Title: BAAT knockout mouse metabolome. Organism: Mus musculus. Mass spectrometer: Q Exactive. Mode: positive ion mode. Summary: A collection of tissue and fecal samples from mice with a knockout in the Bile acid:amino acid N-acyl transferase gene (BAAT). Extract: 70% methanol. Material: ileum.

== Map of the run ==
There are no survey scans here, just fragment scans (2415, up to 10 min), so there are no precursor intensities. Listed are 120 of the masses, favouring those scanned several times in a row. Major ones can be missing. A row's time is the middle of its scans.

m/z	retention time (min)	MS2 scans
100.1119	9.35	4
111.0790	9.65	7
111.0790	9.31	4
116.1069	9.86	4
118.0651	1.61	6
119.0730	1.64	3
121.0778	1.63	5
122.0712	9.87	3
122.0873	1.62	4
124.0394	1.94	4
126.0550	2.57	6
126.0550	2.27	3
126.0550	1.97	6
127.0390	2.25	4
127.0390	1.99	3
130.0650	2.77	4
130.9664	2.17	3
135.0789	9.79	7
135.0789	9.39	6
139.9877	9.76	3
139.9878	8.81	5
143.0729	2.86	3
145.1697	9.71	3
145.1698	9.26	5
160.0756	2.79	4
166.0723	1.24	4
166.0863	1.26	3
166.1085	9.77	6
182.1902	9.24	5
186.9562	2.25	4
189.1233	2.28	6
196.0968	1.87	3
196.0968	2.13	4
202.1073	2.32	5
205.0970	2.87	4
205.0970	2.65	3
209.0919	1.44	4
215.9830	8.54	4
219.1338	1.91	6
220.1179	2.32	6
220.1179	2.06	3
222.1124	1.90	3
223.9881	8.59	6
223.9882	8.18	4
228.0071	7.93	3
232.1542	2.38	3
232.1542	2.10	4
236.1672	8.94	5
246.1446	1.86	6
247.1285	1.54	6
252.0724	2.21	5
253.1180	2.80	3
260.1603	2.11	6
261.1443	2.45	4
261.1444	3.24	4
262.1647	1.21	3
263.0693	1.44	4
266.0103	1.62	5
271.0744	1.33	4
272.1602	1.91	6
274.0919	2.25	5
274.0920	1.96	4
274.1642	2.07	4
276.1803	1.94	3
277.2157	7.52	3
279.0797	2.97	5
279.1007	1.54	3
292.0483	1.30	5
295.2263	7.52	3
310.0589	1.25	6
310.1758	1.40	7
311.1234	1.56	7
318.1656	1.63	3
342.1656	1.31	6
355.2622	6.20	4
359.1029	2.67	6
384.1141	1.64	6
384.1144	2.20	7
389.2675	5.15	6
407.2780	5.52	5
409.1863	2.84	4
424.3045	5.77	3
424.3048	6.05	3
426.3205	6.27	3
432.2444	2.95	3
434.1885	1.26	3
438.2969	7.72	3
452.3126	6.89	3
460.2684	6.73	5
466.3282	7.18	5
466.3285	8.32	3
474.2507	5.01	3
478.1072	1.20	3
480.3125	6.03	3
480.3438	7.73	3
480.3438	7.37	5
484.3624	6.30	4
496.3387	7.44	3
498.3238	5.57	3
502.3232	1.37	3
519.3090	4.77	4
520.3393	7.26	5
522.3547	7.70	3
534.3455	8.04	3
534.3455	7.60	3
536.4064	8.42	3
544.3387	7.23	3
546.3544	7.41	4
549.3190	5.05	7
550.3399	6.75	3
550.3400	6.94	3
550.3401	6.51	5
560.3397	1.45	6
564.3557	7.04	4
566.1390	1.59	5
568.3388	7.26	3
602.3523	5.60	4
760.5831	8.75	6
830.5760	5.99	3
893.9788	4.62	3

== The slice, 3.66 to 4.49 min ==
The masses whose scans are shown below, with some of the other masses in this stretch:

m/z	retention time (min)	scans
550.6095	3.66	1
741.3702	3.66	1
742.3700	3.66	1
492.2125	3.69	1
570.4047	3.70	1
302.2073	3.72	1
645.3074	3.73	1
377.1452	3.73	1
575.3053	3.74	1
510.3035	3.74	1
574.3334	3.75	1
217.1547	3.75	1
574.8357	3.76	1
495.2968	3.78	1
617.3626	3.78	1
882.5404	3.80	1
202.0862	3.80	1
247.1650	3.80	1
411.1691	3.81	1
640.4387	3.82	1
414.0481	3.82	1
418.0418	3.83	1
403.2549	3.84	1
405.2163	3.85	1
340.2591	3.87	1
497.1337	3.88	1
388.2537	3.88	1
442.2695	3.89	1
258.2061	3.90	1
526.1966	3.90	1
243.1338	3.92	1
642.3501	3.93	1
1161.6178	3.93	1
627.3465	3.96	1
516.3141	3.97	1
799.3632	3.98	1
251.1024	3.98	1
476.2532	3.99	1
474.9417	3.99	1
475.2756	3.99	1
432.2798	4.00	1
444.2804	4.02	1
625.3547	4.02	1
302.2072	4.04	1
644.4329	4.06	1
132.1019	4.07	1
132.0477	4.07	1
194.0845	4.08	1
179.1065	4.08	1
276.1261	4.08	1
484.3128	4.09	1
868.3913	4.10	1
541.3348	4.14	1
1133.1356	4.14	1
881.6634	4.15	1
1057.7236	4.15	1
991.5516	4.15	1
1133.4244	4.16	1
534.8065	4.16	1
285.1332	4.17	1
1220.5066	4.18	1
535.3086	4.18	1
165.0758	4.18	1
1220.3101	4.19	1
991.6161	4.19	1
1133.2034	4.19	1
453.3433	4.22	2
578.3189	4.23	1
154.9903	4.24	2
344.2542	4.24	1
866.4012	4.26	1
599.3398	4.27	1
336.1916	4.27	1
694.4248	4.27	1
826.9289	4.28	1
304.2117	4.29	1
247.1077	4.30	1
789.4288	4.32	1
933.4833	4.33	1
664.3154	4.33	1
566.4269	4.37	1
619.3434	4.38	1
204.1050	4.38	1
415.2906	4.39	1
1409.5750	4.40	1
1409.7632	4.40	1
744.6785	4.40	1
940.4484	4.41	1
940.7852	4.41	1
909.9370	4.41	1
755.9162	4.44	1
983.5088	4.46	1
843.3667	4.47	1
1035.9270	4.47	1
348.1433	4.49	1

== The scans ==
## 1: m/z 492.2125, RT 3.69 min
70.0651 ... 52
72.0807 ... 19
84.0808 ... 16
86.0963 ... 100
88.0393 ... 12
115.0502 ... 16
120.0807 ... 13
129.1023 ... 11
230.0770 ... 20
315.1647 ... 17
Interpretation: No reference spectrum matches. Tentative formulas, best first: C22H35N3NaO6S+, score 0.10. Fragments with one fitting formula: 129.1023 C6H13N2O+, 120.0807 C8H10N+, 115.0502 C4H7N2O2+, 88.0393 C3H6NO2+, 86.0963 C5H12N+, 84.0808 C5H10N+, 72.0807 C4H10N+, 70.0651 C4H8N+.

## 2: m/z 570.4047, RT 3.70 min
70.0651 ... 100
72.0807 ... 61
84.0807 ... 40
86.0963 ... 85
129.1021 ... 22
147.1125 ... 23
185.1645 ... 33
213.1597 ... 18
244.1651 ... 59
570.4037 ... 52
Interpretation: Ion C28H53N6O6+, likely [M+H]+ of C28H52N6O6; structure open. Estimated probability 0.88. Class: Polypeptides. The selected precursor is its M+1 isotope peak.

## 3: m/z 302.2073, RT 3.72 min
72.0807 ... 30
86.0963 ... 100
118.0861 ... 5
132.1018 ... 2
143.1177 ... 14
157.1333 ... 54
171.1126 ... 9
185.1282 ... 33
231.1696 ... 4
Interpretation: [M+H]+ of C14H27N3O4; a weak lead is Ala-Ile-Val, CCC(C)C(NC(=O)C(C)N)C(=O)NC(C(=O)O)C(C)C or something close to it. Estimated probability 0.58.
Fragment ions:
  m/z 231.1696 C11H23N2O3+ (C3H5NO lost)
  m/z 185.1282 C9H17N2O2+ (C5H11NO2 lost)
  m/z 171.1126 C8H15N2O2+ (C6H13NO2 lost)
  m/z 157.1333 C8H17N2O+ (C6H11NO3 lost)
  m/z 143.1177 C7H15N2O+ (C7H13NO3 lost)
  m/z 118.0861 C5H12NO2+ (C9H16N2O2 lost)
  m/z 86.0963 C5H12N+
  m/z 72.0807 C4H10N+

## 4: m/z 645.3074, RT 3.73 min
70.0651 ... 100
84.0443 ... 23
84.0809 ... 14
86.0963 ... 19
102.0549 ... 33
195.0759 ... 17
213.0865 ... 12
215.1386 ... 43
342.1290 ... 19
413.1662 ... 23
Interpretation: Ion C27H45N6O12+, likely [M+H]+ of C27H44N6O12; structure open. Estimated probability 0.90. Class: Polypeptides.
Fragment ions:
  m/z 342.1290 C14H20N3O7+
  m/z 215.1386 C10H19N2O3+
  m/z 213.0865 C9H13N2O4+
  m/z 195.0759 C9H11N2O3+
  m/z 102.0549 C4H8NO2+
  m/z 86.0963 C5H12N+
  m/z 84.0809 C5H10N+
  m/z 84.0443 C4H6NO+
  m/z 70.0651 C4H8N+

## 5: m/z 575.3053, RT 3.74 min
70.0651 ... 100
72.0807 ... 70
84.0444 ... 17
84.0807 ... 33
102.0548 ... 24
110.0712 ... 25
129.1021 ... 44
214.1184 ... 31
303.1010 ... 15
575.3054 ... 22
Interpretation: Ion formula probably C24H43N6O10+. A better scan would help confirm this. Estimated probability 0.53.
Fragment ions:
  m/z 575.3054 C24H43N6O10+ precursor
  m/z 303.1010 C20H15O3+
  m/z 214.1184 C9H16N3O3+
  m/z 129.1021 C6H13N2O+
  m/z 110.0712 C5H8N3+
  m/z 102.0548 C4H8NO2+
  m/z 84.0807 C5H10N+
  m/z 84.0444 C4H6NO+
  m/z 72.0807 C4H10N+
  m/z 70.0651 C4H8N+

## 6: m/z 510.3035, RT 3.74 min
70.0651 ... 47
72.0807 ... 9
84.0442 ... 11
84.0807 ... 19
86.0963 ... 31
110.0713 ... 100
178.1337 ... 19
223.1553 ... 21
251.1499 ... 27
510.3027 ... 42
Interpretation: Ion C23H40N7O6+, likely [M+H]+ of C23H39N7O6; structure open. Estimated probability 0.73.
Fragment ions:
  m/z 510.3027 C23H40N7O6+ precursor
  m/z 251.1499 C12H19N4O2+
  m/z 223.1553 C11H19N4O+
  m/z 178.1337 C10H16N3+
  m/z 110.0713 C5H8N3+
  m/z 86.0963 C5H12N+
  m/z 84.0807 C5H10N+
  m/z 84.0442 C4H6NO+
  m/z 72.0807 C4H10N+
  m/z 70.0651 C4H8N+

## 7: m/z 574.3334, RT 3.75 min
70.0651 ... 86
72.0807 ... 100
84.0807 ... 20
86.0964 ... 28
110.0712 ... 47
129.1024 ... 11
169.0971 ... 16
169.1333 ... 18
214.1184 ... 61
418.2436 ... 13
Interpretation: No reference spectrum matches. Tentative formulas, best first: C27H48N3O10+, score 0.15. Fragments with one fitting formula: 169.1333 C9H17N2O+, 169.0971 C8H13N2O2+, 129.1024 C6H13N2O+, 110.0712 C5H8N3+, 86.0964 C5H12N+, 84.0807 C5H10N+, 72.0807 C4H10N+, 70.0651 C4H8N+.

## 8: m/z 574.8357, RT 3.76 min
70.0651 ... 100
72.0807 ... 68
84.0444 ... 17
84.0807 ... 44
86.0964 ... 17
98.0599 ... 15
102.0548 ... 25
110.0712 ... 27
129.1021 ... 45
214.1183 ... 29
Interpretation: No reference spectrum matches. No formula scored well. Fragments with one fitting formula: 129.1021 C6H13N2O+, 110.0712 C5H8N3+, 102.0548 C4H8NO2+, 98.0599 C5H8NO+, 86.0964 C5H12N+, 84.0807 C5H10N+, 84.0444 C4H6NO+, 72.0807 C4H10N+, 70.0651 C4H8N+.

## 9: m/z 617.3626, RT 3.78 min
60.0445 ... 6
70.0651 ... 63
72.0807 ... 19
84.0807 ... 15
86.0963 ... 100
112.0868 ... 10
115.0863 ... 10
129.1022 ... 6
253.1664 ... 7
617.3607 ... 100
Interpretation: Ion C26H49N8O9+, likely [M+H]+ of C26H48N8O9; structure open. Estimated probability 0.77.
Fragment ions:
  m/z 617.3607 C26H49N8O9+ precursor
  m/z 253.1664 C12H21N4O2+
  m/z 129.1022 C6H13N2O+
  m/z 115.0863 C5H11N2O+
  m/z 112.0868 C5H10N3+
  m/z 86.0963 C5H12N+
  m/z 84.0807 C5H10N+
  m/z 72.0807 C4H10N+
  m/z 70.0651 C4H8N+
  m/z 60.0445 C2H6NO+

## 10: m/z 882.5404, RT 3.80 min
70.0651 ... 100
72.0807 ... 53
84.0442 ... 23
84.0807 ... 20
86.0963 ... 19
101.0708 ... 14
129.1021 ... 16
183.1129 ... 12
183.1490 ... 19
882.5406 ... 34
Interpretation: Ion C40H72N11O11+, likely [M+H]+ of C40H71N11O11; structure open. Estimated probability 0.93. Class: Polypeptides.
Fragment ions:
  m/z 882.5406 C40H72N11O11+ precursor
  m/z 183.1490 C10H19N2O+
  m/z 183.1129 C9H15N2O2+
  m/z 129.1021 C6H13N2O+
  m/z 101.0708 C4H9N2O+
  m/z 86.0963 C5H12N+
  m/z 84.0807 C5H10N+
  m/z 84.0442 C4H6NO+
  m/z 72.0807 C4H10N+
  m/z 70.0651 C4H8N+

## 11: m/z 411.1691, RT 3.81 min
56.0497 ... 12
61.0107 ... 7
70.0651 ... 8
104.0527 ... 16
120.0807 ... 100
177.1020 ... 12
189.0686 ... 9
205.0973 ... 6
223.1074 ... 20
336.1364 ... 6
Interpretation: Ion C18H27N4O5S+, likely [M+H]+ of C18H26N4O5S; structure open. Estimated probability 0.99. Class: Polypeptides.
Possible structures for C18H26N4O5S [M+H]+ (probability):
  0.21 CSCCC(N)C(=O)NCC(=O)NC(Cc1ccccc1)C(=O)NCC(=O)O (in silico)
  0.79 not listed
Fragment ions:
  m/z 336.1364 C16H22N3O3S+ (C2H5NO2 lost)
  m/z 223.1074 C11H15N2O3+ (C7H12N2O2S lost)
  m/z 205.0973 C11H13N2O2+
  m/z 189.0686 C7H13N2O2S+
  m/z 177.1020 C10H13N2O+
  m/z 120.0807 C8H10N+
  m/z 104.0527 C4H10NS+
  m/z 70.0651 C4H8N+
  m/z 61.0107 C2H5S+
  m/z 56.0497 C3H6N+

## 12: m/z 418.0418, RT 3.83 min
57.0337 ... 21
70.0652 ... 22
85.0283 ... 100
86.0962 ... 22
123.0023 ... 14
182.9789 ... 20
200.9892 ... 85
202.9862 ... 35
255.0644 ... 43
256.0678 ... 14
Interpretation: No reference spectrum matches. No formula scored well. Fragments with one fitting formula: 86.0962 C5H12N+, 85.0283 C4H5O2+, 70.0652 C4H8N+, 57.0337 C3H5O+.

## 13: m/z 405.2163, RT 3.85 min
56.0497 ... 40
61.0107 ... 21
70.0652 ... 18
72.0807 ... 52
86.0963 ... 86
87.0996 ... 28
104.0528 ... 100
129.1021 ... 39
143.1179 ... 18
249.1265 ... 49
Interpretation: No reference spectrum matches. Tentative formulas, best first: C17H33N4O5S+, score 0.11. Fragments with one fitting formula: 143.1179 C7H15N2O+, 129.1021 C6H13N2O+, 86.0963 C5H12N+, 72.0807 C4H10N+, 70.0652 C4H8N+, 56.0497 C3H6N+.

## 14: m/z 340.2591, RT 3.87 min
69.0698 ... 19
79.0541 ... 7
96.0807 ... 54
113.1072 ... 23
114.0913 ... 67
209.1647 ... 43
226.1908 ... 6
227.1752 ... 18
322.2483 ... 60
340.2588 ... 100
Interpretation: Likely O=C1CCCCCNC(=O)CCCCCNC(=O)CCCCCN1 (C18H33N3O3, [M+H]+). Estimated probability 0.75. Class: Lactams.
Possible structures for C18H33N3O3 [M+H]+ (probability):
  0.75 O=C1CCCCCNC(=O)CCCCCNC(=O)CCCCCN1
  0.25 not listed
Fragment ions:
  m/z 340.2588 C18H34N3O3+ precursor
  m/z 322.2483 C18H32N3O2+ (H2O lost)
  m/z 227.1752 C12H23N2O2+ (C6H11NO lost)
  m/z 226.1908 C12H24N3O+ (C6H10O2 lost)
  m/z 209.1647 C12H21N2O+ (C6H13NO2 lost)
  m/z 114.0913 C6H12NO+
  m/z 113.1072 C6H13N2+
  m/z 96.0807 C6H10N+
  m/z 79.0541 C6H7+
  m/z 69.0698 C5H9+

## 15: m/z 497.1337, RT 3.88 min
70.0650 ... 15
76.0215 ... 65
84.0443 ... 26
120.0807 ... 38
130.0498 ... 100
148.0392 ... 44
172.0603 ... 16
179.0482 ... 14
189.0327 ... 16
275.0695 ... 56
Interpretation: Ion C20H25N4O9S+, likely [M+H]+ of C20H24N4O9S; structure open. Estimated probability 0.81.
Possible structures for C20H24N4O9S [M+H]+ (probability):
  0.17 CC(=O)NC(CCC(=O)NC(CSC(=O)c1ccccc1NC=O)C(=O)NCC(=O)O)C(=O)O (in silico)
  0.83 not listed
Fragment ions:
  m/z 172.0603 C7H10NO4+
  m/z 148.0392 C8H6NO2+
  m/z 130.0498 C5H8NO3+
  m/z 120.0807 C8H10N+
  m/z 84.0443 C4H6NO+
  m/z 76.0215 C2H6NS+
  m/z 70.0650 C4H8N+

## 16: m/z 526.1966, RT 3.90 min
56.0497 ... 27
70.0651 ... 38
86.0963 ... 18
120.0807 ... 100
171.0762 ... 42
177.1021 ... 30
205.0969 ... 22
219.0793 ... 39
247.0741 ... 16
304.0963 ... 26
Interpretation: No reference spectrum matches. Tentative formulas, best first: C30H28N3O6+, score 0.40. Fragments with one fitting formula: 171.0762 C7H11N2O3+, 120.0807 C8H10N+, 86.0963 C5H12N+, 70.0651 C4H8N+, 56.0497 C3H6N+.

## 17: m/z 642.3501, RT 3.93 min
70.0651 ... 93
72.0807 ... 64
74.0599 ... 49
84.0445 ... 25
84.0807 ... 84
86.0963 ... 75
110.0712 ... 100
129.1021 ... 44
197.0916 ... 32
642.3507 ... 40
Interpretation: Ion formula probably C32H52NO12+. This spectrum alone may not be enough to confirm it. Estimated probability 0.67.
Possible structures for C32H51NO12 [M+H]+ (probability):
  0.12 C[N+](C)(C)CC(CC(=O)[O-])OC(=O)CCCCCCCCCCCCc1cc(O)cc(OC2OC(C(=O)O)C(O)C(O)C2O)c1 (in silico)
  0.88 not listed
Fragment ions:
  m/z 642.3507 C32H52NO12+ precursor
  m/z 86.0963 C5H12N+
  m/z 84.0807 C5H10N+
  m/z 84.0445 C4H6NO+
  m/z 74.0599 C3H8NO+
  m/z 72.0807 C4H10N+
  m/z 70.0651 C4H8N+

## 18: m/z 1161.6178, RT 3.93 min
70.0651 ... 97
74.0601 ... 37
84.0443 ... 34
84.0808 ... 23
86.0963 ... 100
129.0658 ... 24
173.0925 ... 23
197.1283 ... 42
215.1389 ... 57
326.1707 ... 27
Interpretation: Ion formula probably C50H89N12O17S+. Estimated probability 0.53.
Fragment ions:
  m/z 215.1389 C10H19N2O3+
  m/z 173.0925 C7H13N2O3+
  m/z 129.0658 C5H9N2O2+
  m/z 86.0963 C5H12N+
  m/z 84.0808 C5H10N+
  m/z 84.0443 C4H6NO+
  m/z 74.0601 C3H8NO+
  m/z 70.0651 C4H8N+

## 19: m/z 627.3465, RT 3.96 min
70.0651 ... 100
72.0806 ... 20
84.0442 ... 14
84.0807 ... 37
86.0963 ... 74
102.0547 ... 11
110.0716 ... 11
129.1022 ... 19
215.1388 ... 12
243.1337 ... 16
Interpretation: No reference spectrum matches. Tentative formulas, best first: C31H51N2O11+, score 0.12. Fragments with one fitting formula: 129.1022 C6H13N2O+, 102.0547 C4H8NO2+, 86.0963 C5H12N+, 84.0807 C5H10N+, 84.0442 C4H6NO+, 72.0806 C4H10N+, 70.0651 C4H8N+.

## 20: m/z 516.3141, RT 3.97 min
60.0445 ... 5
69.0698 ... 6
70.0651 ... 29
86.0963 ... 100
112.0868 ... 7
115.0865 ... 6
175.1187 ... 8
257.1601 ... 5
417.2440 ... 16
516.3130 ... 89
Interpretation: Ion C22H42N7O7+, likely [M+H]+ of C22H41N7O7; structure open. Estimated probability 0.85.
Fragment ions:
  m/z 516.3130 C22H42N7O7+ precursor
  m/z 417.2440 C17H33N6O6+ (C5H9NO lost)
  m/z 257.1601 C11H21N4O3+
  m/z 175.1187 C6H15N4O2+
  m/z 115.0865 C5H11N2O+
  m/z 112.0868 C5H10N3+
  m/z 86.0963 C5H12N+
  m/z 70.0651 C4H8N+
  m/z 69.0698 C5H9+
  m/z 60.0445 C2H6NO+

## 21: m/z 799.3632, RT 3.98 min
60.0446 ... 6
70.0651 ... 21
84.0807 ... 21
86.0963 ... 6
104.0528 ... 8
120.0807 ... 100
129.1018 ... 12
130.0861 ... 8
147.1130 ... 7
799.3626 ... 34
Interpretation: Ion formula probably C34H55N8O12S+. Estimated probability 0.54.
Possible structures for C34H54N8O12S [M+H]+ (probability):
  0.16 CSCCC(NC(C)=O)C(=O)NC(Cc1ccccc1)C(=O)NC(CO)C(=O)NC(CO)C(=O)NC(CO)C(=O)NC(C)C(=O)NC(CCCCN)C(=O)O (in silico)
  0.84 not listed
Fragment ions:
  m/z 799.3626 C34H55N8O12S+ precursor
  m/z 147.1130 C6H15N2O2+
  m/z 130.0861 C6H12NO2+
  m/z 129.1018 C6H13N2O+
  m/z 120.0807 C8H10N+
  m/z 104.0528 C4H10NS+
  m/z 86.0963 C5H12N+
  m/z 84.0807 C5H10N+
  m/z 70.0651 C4H8N+
  m/z 60.0446 C2H6NO+

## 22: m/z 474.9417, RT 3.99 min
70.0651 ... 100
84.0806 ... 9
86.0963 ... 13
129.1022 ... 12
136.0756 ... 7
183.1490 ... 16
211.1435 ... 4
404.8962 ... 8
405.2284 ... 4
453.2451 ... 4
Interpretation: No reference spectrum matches. No formula scored well. Fragments with one fitting formula: 136.0756 C8H10NO+, 129.1022 C6H13N2O+, 86.0963 C5H12N+, 84.0806 C5H10N+, 70.0651 C4H8N+.

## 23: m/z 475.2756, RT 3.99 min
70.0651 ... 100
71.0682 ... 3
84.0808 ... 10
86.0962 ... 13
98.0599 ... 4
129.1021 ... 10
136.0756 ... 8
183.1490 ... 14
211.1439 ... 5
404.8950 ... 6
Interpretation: Ion formula probably C21H39N4O8+. Estimated probability 0.54.
Possible structures for C21H38N4O8 [M+H]+ (probability):
  0.40 CC(C)(C)OC(=O)NC(=NCCCC(NC(=O)OC(C)(C)C)C(=O)O)NC(=O)OC(C)(C)C
  0.60 not listed
Fragment ions:
  m/z 211.1439 C11H19N2O2+
  m/z 183.1490 C10H19N2O+
  m/z 136.0756 C8H10NO+
  m/z 129.1021 C6H13N2O+
  m/z 98.0599 C5H8NO+
  m/z 86.0962 C5H12N+
  m/z 84.0808 C5H10N+
  m/z 70.0651 C4H8N+

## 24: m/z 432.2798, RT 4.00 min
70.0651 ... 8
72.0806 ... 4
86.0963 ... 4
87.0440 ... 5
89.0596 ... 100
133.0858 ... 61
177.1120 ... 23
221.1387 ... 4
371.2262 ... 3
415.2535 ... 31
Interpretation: Likely Nonaethylene glycol, OCCOCCOCCOCCOCCOCCOCCOCCOCCO (C18H38O10, [M+NH4]+). Estimated probability 0.87. Class: Organooxygen compounds.
Possible structures for C18H38O10 [M+NH4]+ (probability):
  0.87 Nonaethylene glycol, OCCOCCOCCOCCOCCOCCOCCOCCOCCO
  0.13 not listed
Fragment ions:
  m/z 415.2535 C18H39O10+ (NH3 lost)
  m/z 177.1120 C8H17O4+
  m/z 133.0858 C6H13O3+
  m/z 89.0596 C4H9O2+
  m/z 87.0440 C4H7O2+

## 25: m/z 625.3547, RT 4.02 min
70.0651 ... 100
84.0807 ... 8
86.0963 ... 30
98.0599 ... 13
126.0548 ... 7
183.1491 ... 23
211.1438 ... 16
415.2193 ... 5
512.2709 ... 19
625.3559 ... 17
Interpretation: Ion C29H49N6O9+, likely [M+H]+ of C29H48N6O9; structure open. Estimated probability 0.89. Class: Polypeptides.
Fragment ions:
  m/z 625.3559 C29H49N6O9+ precursor
  m/z 512.2709 C23H38N5O8+ (C6H11NO lost)
  m/z 415.2193 C18H31N4O7+
  m/z 211.1438 C11H19N2O2+
  m/z 183.1491 C10H19N2O+
  m/z 126.0548 C6H8NO2+
  m/z 98.0599 C5H8NO+
  m/z 86.0963 C5H12N+
  m/z 84.0807 C5H10N+
  m/z 70.0651 C4H8N+

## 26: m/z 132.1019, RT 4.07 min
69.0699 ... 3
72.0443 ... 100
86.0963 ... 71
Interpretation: [M+H]+ of C6H13NO2; a weak lead is Leucine, CC(C)CC(N)C(=O)O or something close to it. Estimated probability 0.68. Class: Carboxylic acids and derivatives.
Fragment ions:
  m/z 86.0963 C5H12N+ (CH2O2 lost)
  m/z 72.0443 C3H6NO+ (C3H8O lost)

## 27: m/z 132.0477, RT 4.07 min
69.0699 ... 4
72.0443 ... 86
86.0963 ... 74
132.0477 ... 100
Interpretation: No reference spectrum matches. No formula scored well. Fragments with one fitting formula: 72.0443 C3H6NO+.

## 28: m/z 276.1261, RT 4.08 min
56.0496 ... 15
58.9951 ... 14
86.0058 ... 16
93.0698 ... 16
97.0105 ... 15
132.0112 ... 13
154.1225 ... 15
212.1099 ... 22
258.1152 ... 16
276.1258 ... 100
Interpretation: Tentatively 2-(7-carboxyheptyl)-1,3-thiazolidine-4-carboxylic acid, O=C(O)CCCCCCCC1NC(C(=O)O)CS1 (C12H21NO4S, [M+H]+). Estimated probability 0.68. Class: Carboxylic acids and derivatives.
Possible structures for C12H21NO4S [M+H]+ (probability):
  0.68 2-(7-carboxyheptyl)-1,3-thiazolidine-4-carboxylic acid, O=C(O)CCCCCCCC1NC(C(=O)O)CS1
  0.32 not listed
Fragment ions:
  m/z 276.1258 C12H22NO4S+ precursor
  m/z 258.1152 C12H20NO3S+ (H2O lost)
  m/z 212.1099 C11H18NOS+ (CH2O2 + H2O lost)
  m/z 154.1225 C9H16NO+ (C3H6O3S lost)
  m/z 132.0112 C4H6NO2S+ (C8H16O2 lost)
  m/z 97.0105 C5H5S+ (C7H17NO4 lost)
  m/z 93.0698 C7H9+ (C5H13NO4S lost)
  m/z 86.0058 C3H4NS+ (C9H18O4 lost)
  m/z 58.9951 C2H3S+
  m/z 56.0496 C3H6N+

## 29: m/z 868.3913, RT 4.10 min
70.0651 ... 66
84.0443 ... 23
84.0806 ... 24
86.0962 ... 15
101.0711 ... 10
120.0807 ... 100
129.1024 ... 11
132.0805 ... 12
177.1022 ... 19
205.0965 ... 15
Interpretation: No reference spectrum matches. No formula scored well. Fragments with one fitting formula: 132.0805 C9H10N+, 129.1024 C6H13N2O+, 120.0807 C8H10N+, 101.0711 C4H9N2O+, 86.0962 C5H12N+, 84.0806 C5H10N+, 84.0443 C4H6NO+, 70.0651 C4H8N+.

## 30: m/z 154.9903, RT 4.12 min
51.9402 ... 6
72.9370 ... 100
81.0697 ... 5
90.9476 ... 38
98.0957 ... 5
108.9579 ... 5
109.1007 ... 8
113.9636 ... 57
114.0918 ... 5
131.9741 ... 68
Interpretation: Likely inorganic or metal-containing ion. Estimated probability 0.80.

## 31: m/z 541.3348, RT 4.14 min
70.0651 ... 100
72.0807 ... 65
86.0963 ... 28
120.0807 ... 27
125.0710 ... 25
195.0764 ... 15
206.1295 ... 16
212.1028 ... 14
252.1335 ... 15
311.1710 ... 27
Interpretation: Ion C25H45N6O7+, likely [M+H]+ of C25H44N6O7; structure open. Estimated probability 0.80.
Possible structures for C25H44N6O7 [M+H]+ (probability):
  0.12 CC(C)CC(NC(=O)C(NC(=O)C1CCCN1C(=O)C(N)CC(N)=O)C(C)C)C(=O)NC(C(=O)O)C(C)C (in silico)
  0.88 not listed
Fragment ions:
  m/z 311.1710 C14H23N4O4+
  m/z 252.1335 C12H18N3O3+
  m/z 212.1028 C9H14N3O3+
  m/z 195.0764 C9H11N2O3+
  m/z 125.0710 C6H9N2O+
  m/z 120.0807 C8H10N+
  m/z 86.0963 C5H12N+
  m/z 72.0807 C4H10N+
  m/z 70.0651 C4H8N+

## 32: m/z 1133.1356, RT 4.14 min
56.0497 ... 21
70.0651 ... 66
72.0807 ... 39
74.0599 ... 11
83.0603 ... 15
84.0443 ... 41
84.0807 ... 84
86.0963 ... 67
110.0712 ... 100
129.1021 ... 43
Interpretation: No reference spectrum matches. No formula scored well. Fragments with one fitting formula: 129.1021 C6H13N2O+, 110.0712 C5H8N3+, 86.0963 C5H12N+, 84.0807 C5H10N+, 84.0443 C4H6NO+, 83.0603 C4H7N2+, 74.0599 C3H8NO+, 72.0807 C4H10N+, 70.0651 C4H8N+, 56.0497 C3H6N+.

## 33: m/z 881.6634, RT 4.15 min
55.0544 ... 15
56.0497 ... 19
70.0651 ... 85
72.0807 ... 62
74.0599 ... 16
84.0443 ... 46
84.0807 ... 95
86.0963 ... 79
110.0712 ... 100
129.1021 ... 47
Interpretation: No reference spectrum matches. No formula scored well. Fragments with one fitting formula: 129.1021 C6H13N2O+, 110.0712 C5H8N3+, 86.0963 C5H12N+, 84.0807 C5H10N+, 84.0443 C4H6NO+, 74.0599 C3H8NO+, 72.0807 C4H10N+, 70.0651 C4H8N+, 56.0497 C3H6N+, 55.0544 C4H7+.

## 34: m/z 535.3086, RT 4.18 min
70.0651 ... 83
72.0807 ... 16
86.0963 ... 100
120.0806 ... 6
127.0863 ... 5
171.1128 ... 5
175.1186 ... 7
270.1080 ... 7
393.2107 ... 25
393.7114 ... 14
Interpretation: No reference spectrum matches. No formula scored well. Fragments with one fitting formula: 171.1128 C8H15N2O2+, 120.0806 C8H10N+, 86.0963 C5H12N+, 72.0807 C4H10N+, 70.0651 C4H8N+.

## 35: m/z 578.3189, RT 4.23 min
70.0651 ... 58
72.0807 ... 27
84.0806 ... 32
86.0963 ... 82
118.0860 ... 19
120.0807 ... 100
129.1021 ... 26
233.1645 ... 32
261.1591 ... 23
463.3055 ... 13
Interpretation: Ion C28H44N5O8+, likely [M+H]+ of C28H43N5O8; structure open. Estimated probability 0.93. Class: Carboxylic acids and derivatives.
Possible structures for C28H43N5O8 [M+H]+ (probability):
  0.16 CC(C)CC(NC(=O)C(N)Cc1ccccc1)C(=O)NC(CCC(=O)O)C(=O)NC(C)C(=O)NC(C(=O)O)C(C)C (in silico)
  0.84 not listed
Fragment ions:
  m/z 261.1591 C15H21N2O2+
  m/z 233.1645 C14H21N2O+
  m/z 129.1021 C6H13N2O+
  m/z 120.0807 C8H10N+
  m/z 118.0860 C5H12NO2+
  m/z 86.0963 C5H12N+
  m/z 84.0806 C5H10N+
  m/z 72.0807 C4H10N+
  m/z 70.0651 C4H8N+

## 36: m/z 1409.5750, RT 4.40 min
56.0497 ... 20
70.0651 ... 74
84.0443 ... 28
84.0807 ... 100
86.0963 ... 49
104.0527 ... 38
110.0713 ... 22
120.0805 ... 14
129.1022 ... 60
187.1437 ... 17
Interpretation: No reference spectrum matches. No formula scored well. Fragments with one fitting formula: 129.1022 C6H13N2O+, 120.0805 C8H10N+, 110.0713 C5H8N3+, 86.0963 C5H12N+, 84.0807 C5H10N+, 84.0443 C4H6NO+, 70.0651 C4H8N+, 56.0497 C3H6N+.

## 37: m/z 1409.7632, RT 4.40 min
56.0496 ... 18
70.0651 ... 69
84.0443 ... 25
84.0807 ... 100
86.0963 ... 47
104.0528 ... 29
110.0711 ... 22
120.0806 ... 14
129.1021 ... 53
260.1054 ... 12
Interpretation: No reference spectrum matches. No formula scored well. Fragments with one fitting formula: 129.1021 C6H13N2O+, 120.0806 C8H10N+, 110.0711 C5H8N3+, 86.0963 C5H12N+, 84.0807 C5H10N+, 84.0443 C4H6NO+, 70.0651 C4H8N+, 56.0496 C3H6N+.

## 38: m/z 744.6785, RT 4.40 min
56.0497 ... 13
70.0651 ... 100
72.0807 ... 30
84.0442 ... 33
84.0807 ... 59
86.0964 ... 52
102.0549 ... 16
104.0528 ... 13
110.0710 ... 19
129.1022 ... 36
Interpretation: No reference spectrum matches. No formula scored well. Fragments with one fitting formula: 129.1022 C6H13N2O+, 110.0710 C5H8N3+, 102.0549 C4H8NO2+, 86.0964 C5H12N+, 84.0807 C5H10N+, 84.0442 C4H6NO+, 72.0807 C4H10N+, 70.0651 C4H8N+, 56.0497 C3H6N+.

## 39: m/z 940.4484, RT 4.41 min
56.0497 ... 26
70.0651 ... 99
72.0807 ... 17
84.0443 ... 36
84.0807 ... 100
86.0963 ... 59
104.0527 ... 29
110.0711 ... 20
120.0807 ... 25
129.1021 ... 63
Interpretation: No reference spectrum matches. No formula scored well. Fragments with one fitting formula: 129.1021 C6H13N2O+, 120.0807 C8H10N+, 110.0711 C5H8N3+, 86.0963 C5H12N+, 84.0807 C5H10N+, 84.0443 C4H6NO+, 72.0807 C4H10N+, 70.0651 C4H8N+, 56.0497 C3H6N+.

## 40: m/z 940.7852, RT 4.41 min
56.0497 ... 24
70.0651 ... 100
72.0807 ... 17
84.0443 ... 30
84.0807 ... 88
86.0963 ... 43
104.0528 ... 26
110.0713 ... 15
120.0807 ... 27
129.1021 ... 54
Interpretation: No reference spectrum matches. No formula scored well. Fragments with one fitting formula: 129.1021 C6H13N2O+, 120.0807 C8H10N+, 110.0713 C5H8N3+, 86.0963 C5H12N+, 84.0807 C5H10N+, 84.0443 C4H6NO+, 72.0807 C4H10N+, 70.0651 C4H8N+, 56.0497 C3H6N+.

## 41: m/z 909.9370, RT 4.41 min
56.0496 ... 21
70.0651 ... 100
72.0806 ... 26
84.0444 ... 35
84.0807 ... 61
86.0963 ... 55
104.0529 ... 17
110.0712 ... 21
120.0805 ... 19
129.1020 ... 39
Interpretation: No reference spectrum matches. No formula scored well. Fragments with one fitting formula: 129.1020 C6H13N2O+, 120.0805 C8H10N+, 110.0712 C5H8N3+, 86.0963 C5H12N+, 84.0807 C5H10N+, 84.0444 C4H6NO+, 72.0806 C4H10N+, 70.0651 C4H8N+, 56.0496 C3H6N+.

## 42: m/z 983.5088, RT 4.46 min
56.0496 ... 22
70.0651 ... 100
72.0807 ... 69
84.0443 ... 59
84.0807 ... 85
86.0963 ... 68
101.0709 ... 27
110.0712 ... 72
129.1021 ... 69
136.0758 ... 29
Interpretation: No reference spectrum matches. No formula scored well. Fragments with one fitting formula: 136.0758 C8H10NO+, 129.1021 C6H13N2O+, 110.0712 C5H8N3+, 101.0709 C4H9N2O+, 86.0963 C5H12N+, 84.0807 C5H10N+, 84.0443 C4H6NO+, 72.0807 C4H10N+, 70.0651 C4H8N+, 56.0496 C3H6N+.

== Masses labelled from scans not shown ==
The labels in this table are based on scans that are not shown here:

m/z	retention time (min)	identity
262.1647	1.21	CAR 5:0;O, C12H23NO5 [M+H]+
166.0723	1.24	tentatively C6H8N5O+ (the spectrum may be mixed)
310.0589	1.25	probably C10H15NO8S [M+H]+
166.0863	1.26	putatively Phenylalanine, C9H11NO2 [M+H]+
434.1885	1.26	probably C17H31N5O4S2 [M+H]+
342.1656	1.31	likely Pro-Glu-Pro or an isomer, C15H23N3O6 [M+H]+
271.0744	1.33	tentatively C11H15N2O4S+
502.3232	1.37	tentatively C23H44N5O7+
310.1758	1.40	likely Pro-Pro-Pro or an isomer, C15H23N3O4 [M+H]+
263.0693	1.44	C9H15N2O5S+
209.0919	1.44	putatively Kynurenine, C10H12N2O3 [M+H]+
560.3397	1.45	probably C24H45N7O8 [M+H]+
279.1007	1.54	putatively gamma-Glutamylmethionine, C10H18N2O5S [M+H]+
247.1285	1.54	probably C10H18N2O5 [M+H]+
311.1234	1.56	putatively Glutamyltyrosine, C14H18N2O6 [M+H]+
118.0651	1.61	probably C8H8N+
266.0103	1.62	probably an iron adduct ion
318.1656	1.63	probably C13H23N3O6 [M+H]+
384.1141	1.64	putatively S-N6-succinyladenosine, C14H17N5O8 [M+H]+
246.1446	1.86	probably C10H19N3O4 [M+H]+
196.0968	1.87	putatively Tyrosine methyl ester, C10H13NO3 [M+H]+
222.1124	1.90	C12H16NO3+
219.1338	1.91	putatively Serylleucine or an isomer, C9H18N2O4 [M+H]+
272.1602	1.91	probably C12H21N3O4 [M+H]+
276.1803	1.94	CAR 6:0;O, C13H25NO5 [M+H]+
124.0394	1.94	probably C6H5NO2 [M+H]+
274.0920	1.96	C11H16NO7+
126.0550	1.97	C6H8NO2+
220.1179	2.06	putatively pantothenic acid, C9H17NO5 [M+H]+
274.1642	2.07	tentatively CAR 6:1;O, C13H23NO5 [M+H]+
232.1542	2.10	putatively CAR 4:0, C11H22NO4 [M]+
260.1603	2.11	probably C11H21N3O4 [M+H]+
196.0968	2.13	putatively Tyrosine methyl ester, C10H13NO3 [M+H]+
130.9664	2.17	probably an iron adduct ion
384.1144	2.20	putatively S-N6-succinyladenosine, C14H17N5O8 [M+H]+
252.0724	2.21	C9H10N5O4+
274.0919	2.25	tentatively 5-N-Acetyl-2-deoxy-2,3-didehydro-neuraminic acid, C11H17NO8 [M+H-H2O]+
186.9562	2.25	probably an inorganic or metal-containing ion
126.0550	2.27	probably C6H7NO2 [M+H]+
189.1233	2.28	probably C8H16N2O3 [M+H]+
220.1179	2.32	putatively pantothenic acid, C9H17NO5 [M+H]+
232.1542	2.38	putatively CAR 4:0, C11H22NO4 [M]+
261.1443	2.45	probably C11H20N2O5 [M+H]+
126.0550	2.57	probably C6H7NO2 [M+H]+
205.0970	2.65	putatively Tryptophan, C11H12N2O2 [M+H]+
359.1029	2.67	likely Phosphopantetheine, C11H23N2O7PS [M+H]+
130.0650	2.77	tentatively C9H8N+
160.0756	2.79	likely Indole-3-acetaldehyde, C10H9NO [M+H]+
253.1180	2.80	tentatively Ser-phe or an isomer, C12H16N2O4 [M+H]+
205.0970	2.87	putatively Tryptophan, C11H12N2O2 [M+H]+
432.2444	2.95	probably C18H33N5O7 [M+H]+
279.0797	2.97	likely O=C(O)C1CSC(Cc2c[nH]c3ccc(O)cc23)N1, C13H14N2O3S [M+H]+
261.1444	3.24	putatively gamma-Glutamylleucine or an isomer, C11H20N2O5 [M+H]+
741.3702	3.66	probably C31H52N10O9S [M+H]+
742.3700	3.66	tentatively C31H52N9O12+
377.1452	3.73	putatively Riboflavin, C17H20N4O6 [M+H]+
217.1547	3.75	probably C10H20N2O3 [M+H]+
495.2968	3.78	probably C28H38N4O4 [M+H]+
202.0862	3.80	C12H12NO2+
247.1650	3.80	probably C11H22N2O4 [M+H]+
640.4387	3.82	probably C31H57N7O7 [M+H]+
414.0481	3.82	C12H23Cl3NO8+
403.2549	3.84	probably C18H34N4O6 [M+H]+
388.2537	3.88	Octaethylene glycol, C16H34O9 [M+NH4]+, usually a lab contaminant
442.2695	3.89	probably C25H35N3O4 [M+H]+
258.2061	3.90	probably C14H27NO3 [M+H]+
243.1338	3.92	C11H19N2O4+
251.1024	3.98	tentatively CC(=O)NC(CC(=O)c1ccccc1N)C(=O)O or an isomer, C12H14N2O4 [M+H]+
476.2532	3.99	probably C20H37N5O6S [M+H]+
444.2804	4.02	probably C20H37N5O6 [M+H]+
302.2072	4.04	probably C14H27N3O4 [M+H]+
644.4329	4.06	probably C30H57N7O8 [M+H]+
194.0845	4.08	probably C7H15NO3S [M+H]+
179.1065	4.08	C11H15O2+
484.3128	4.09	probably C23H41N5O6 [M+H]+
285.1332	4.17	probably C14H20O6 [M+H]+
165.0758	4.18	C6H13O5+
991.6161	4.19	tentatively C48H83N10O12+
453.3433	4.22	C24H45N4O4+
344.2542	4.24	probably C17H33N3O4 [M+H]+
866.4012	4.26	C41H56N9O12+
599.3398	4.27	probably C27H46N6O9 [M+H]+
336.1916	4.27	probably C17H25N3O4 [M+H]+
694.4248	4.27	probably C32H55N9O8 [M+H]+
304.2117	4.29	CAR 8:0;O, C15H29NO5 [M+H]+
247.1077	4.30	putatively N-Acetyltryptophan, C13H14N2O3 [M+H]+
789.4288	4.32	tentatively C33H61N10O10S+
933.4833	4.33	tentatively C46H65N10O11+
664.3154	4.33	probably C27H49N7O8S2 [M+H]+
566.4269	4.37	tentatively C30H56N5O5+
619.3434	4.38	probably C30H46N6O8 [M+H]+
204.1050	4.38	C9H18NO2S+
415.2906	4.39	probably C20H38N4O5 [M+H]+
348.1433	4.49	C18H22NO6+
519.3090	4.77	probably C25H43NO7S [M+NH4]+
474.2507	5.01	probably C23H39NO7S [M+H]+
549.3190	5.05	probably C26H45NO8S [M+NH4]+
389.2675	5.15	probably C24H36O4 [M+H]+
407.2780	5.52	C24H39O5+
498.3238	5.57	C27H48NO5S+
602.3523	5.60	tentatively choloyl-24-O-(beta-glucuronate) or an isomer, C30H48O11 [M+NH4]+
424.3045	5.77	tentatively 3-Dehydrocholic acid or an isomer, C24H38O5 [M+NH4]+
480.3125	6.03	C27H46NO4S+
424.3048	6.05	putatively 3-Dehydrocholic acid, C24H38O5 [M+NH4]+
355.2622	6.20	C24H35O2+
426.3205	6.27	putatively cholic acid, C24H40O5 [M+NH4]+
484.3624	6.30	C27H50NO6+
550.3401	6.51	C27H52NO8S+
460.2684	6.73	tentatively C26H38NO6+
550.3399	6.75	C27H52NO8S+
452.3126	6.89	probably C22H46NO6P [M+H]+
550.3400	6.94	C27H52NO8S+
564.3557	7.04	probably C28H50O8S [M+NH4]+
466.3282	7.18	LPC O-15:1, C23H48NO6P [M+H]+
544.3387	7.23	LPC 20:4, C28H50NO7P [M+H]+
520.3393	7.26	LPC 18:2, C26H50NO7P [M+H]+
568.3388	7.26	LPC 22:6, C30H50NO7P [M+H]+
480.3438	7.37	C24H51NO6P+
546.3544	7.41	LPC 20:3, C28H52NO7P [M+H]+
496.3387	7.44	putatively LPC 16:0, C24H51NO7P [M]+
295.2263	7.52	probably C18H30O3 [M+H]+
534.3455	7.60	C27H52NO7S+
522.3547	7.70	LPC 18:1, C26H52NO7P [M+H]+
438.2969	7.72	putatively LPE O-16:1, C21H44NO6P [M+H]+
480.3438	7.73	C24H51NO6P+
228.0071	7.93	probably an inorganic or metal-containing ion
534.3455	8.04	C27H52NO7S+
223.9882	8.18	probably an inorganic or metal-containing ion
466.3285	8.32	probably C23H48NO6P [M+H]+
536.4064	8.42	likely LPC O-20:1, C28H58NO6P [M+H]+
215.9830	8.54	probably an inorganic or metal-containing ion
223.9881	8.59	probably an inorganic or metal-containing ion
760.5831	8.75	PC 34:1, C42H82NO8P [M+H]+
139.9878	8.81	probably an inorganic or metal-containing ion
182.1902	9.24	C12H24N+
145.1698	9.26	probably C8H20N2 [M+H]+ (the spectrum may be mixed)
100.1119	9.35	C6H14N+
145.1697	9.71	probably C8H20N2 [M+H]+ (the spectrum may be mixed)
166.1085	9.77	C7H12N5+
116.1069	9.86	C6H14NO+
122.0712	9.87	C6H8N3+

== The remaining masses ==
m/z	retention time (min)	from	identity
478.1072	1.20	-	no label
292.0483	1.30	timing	probably [M+H-H2O]+ of the molecule that gives 310.0589 (C10H15NO8S)
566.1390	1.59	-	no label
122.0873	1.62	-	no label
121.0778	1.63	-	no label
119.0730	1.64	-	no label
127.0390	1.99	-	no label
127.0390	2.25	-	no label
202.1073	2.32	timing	probably [M+H-H2O]+ of the molecule that gives 220.1179 (putatively pantothenic acid)
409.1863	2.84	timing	probably [2M+H]+ of the molecule that gives 205.0970 (putatively Tryptophan)
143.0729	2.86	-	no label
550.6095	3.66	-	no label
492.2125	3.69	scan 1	no label
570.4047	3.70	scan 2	perhaps an isotope peak of C28H53N6O6+
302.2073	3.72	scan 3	tentatively Ala-Ile-Val or an isomer, C14H27N3O4 [M+H]+
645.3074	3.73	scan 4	probably C27H44N6O12 [M+H]+
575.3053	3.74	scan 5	tentatively C24H43N6O10+
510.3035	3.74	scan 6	probably C23H39N7O6 [M+H]+
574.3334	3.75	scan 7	no label
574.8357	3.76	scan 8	no label
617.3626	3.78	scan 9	probably C26H48N8O9 [M+H]+
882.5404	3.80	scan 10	probably C40H71N11O11 [M+H]+
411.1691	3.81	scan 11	probably C18H26N4O5S [M+H]+
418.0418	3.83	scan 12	no label
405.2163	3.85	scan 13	no label
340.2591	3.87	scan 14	likely O=C1CCCCCNC(=O)CCCCCNC(=O)CCCCCN1, C18H33N3O3 [M+H]+, usually a lab contaminant
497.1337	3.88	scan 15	probably C20H24N4O9S [M+H]+
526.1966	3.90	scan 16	no label
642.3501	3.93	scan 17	tentatively C32H52NO12+
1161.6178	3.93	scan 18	tentatively C50H89N12O17S+
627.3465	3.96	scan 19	no label
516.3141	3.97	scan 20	probably C22H41N7O7 [M+H]+
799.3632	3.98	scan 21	tentatively C34H55N8O12S+
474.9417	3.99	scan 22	no label
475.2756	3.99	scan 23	tentatively C21H39N4O8+
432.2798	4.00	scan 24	likely Nonaethylene glycol, C18H38O10 [M+NH4]+, usually a lab contaminant
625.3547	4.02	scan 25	probably C29H48N6O9 [M+H]+
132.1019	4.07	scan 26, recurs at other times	tentatively Leucine or an isomer, C6H13NO2 [M+H]+ (perhaps background, or a peak's tail)
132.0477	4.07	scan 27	no label
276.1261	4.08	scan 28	tentatively 2-(7-carboxyheptyl)-1,3-thiazolidine-4-carboxylic acid, C12H21NO4S [M+H]+
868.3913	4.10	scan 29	no label
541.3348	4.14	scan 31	probably C25H44N6O7 [M+H]+
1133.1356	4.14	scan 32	no label
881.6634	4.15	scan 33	no label
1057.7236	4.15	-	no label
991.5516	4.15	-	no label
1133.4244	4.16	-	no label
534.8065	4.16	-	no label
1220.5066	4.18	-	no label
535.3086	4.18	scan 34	no label
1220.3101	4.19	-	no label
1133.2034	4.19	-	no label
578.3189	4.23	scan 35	probably C28H43N5O8 [M+H]+
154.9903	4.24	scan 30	probably an inorganic or metal-containing ion
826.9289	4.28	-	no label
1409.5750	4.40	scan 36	no label
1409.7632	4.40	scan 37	no label
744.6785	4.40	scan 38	no label
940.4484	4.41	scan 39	no label
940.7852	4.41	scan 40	no label
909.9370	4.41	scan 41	no label
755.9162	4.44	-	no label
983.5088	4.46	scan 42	no label
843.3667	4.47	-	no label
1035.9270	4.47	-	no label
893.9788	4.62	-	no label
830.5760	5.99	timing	probably [2M+NH4]+ of the molecule that gives 424.3048 (putatively 3-Dehydrocholic acid)
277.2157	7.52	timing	probably [M+H-H2O]+ of the molecule that gives 295.2263 (C18H30O3)
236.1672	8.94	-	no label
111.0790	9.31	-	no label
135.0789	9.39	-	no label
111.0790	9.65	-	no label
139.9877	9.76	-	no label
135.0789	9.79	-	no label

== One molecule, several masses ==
- At 1.25 min, 2 masses probably come from one molecule, C10H15NO8S: 310.0589 [M+H]+ and 292.0483 [M+H-H2O]+.
- At 2.32 min, 2 masses probably come from one molecule, putatively pantothenic acid (C9H17NO5): 220.1179 [M+H]+ and 202.1073 [M+H-H2O]+.
- At 2.87 min, 2 masses probably come from one molecule, putatively Tryptophan (C11H12N2O2): 205.0970 [M+H]+ and 409.1863 [2M+H]+.
- At 6.05 min, 2 masses probably come from one molecule, putatively 3-Dehydrocholic acid (C24H38O5): 424.3048 [M+NH4]+ and 830.5760 [2M+NH4]+.
- At 7.52 min, 2 masses probably come from one molecule, C18H30O3: 295.2263 [M+H]+ and 277.2157 [M+H-H2O]+.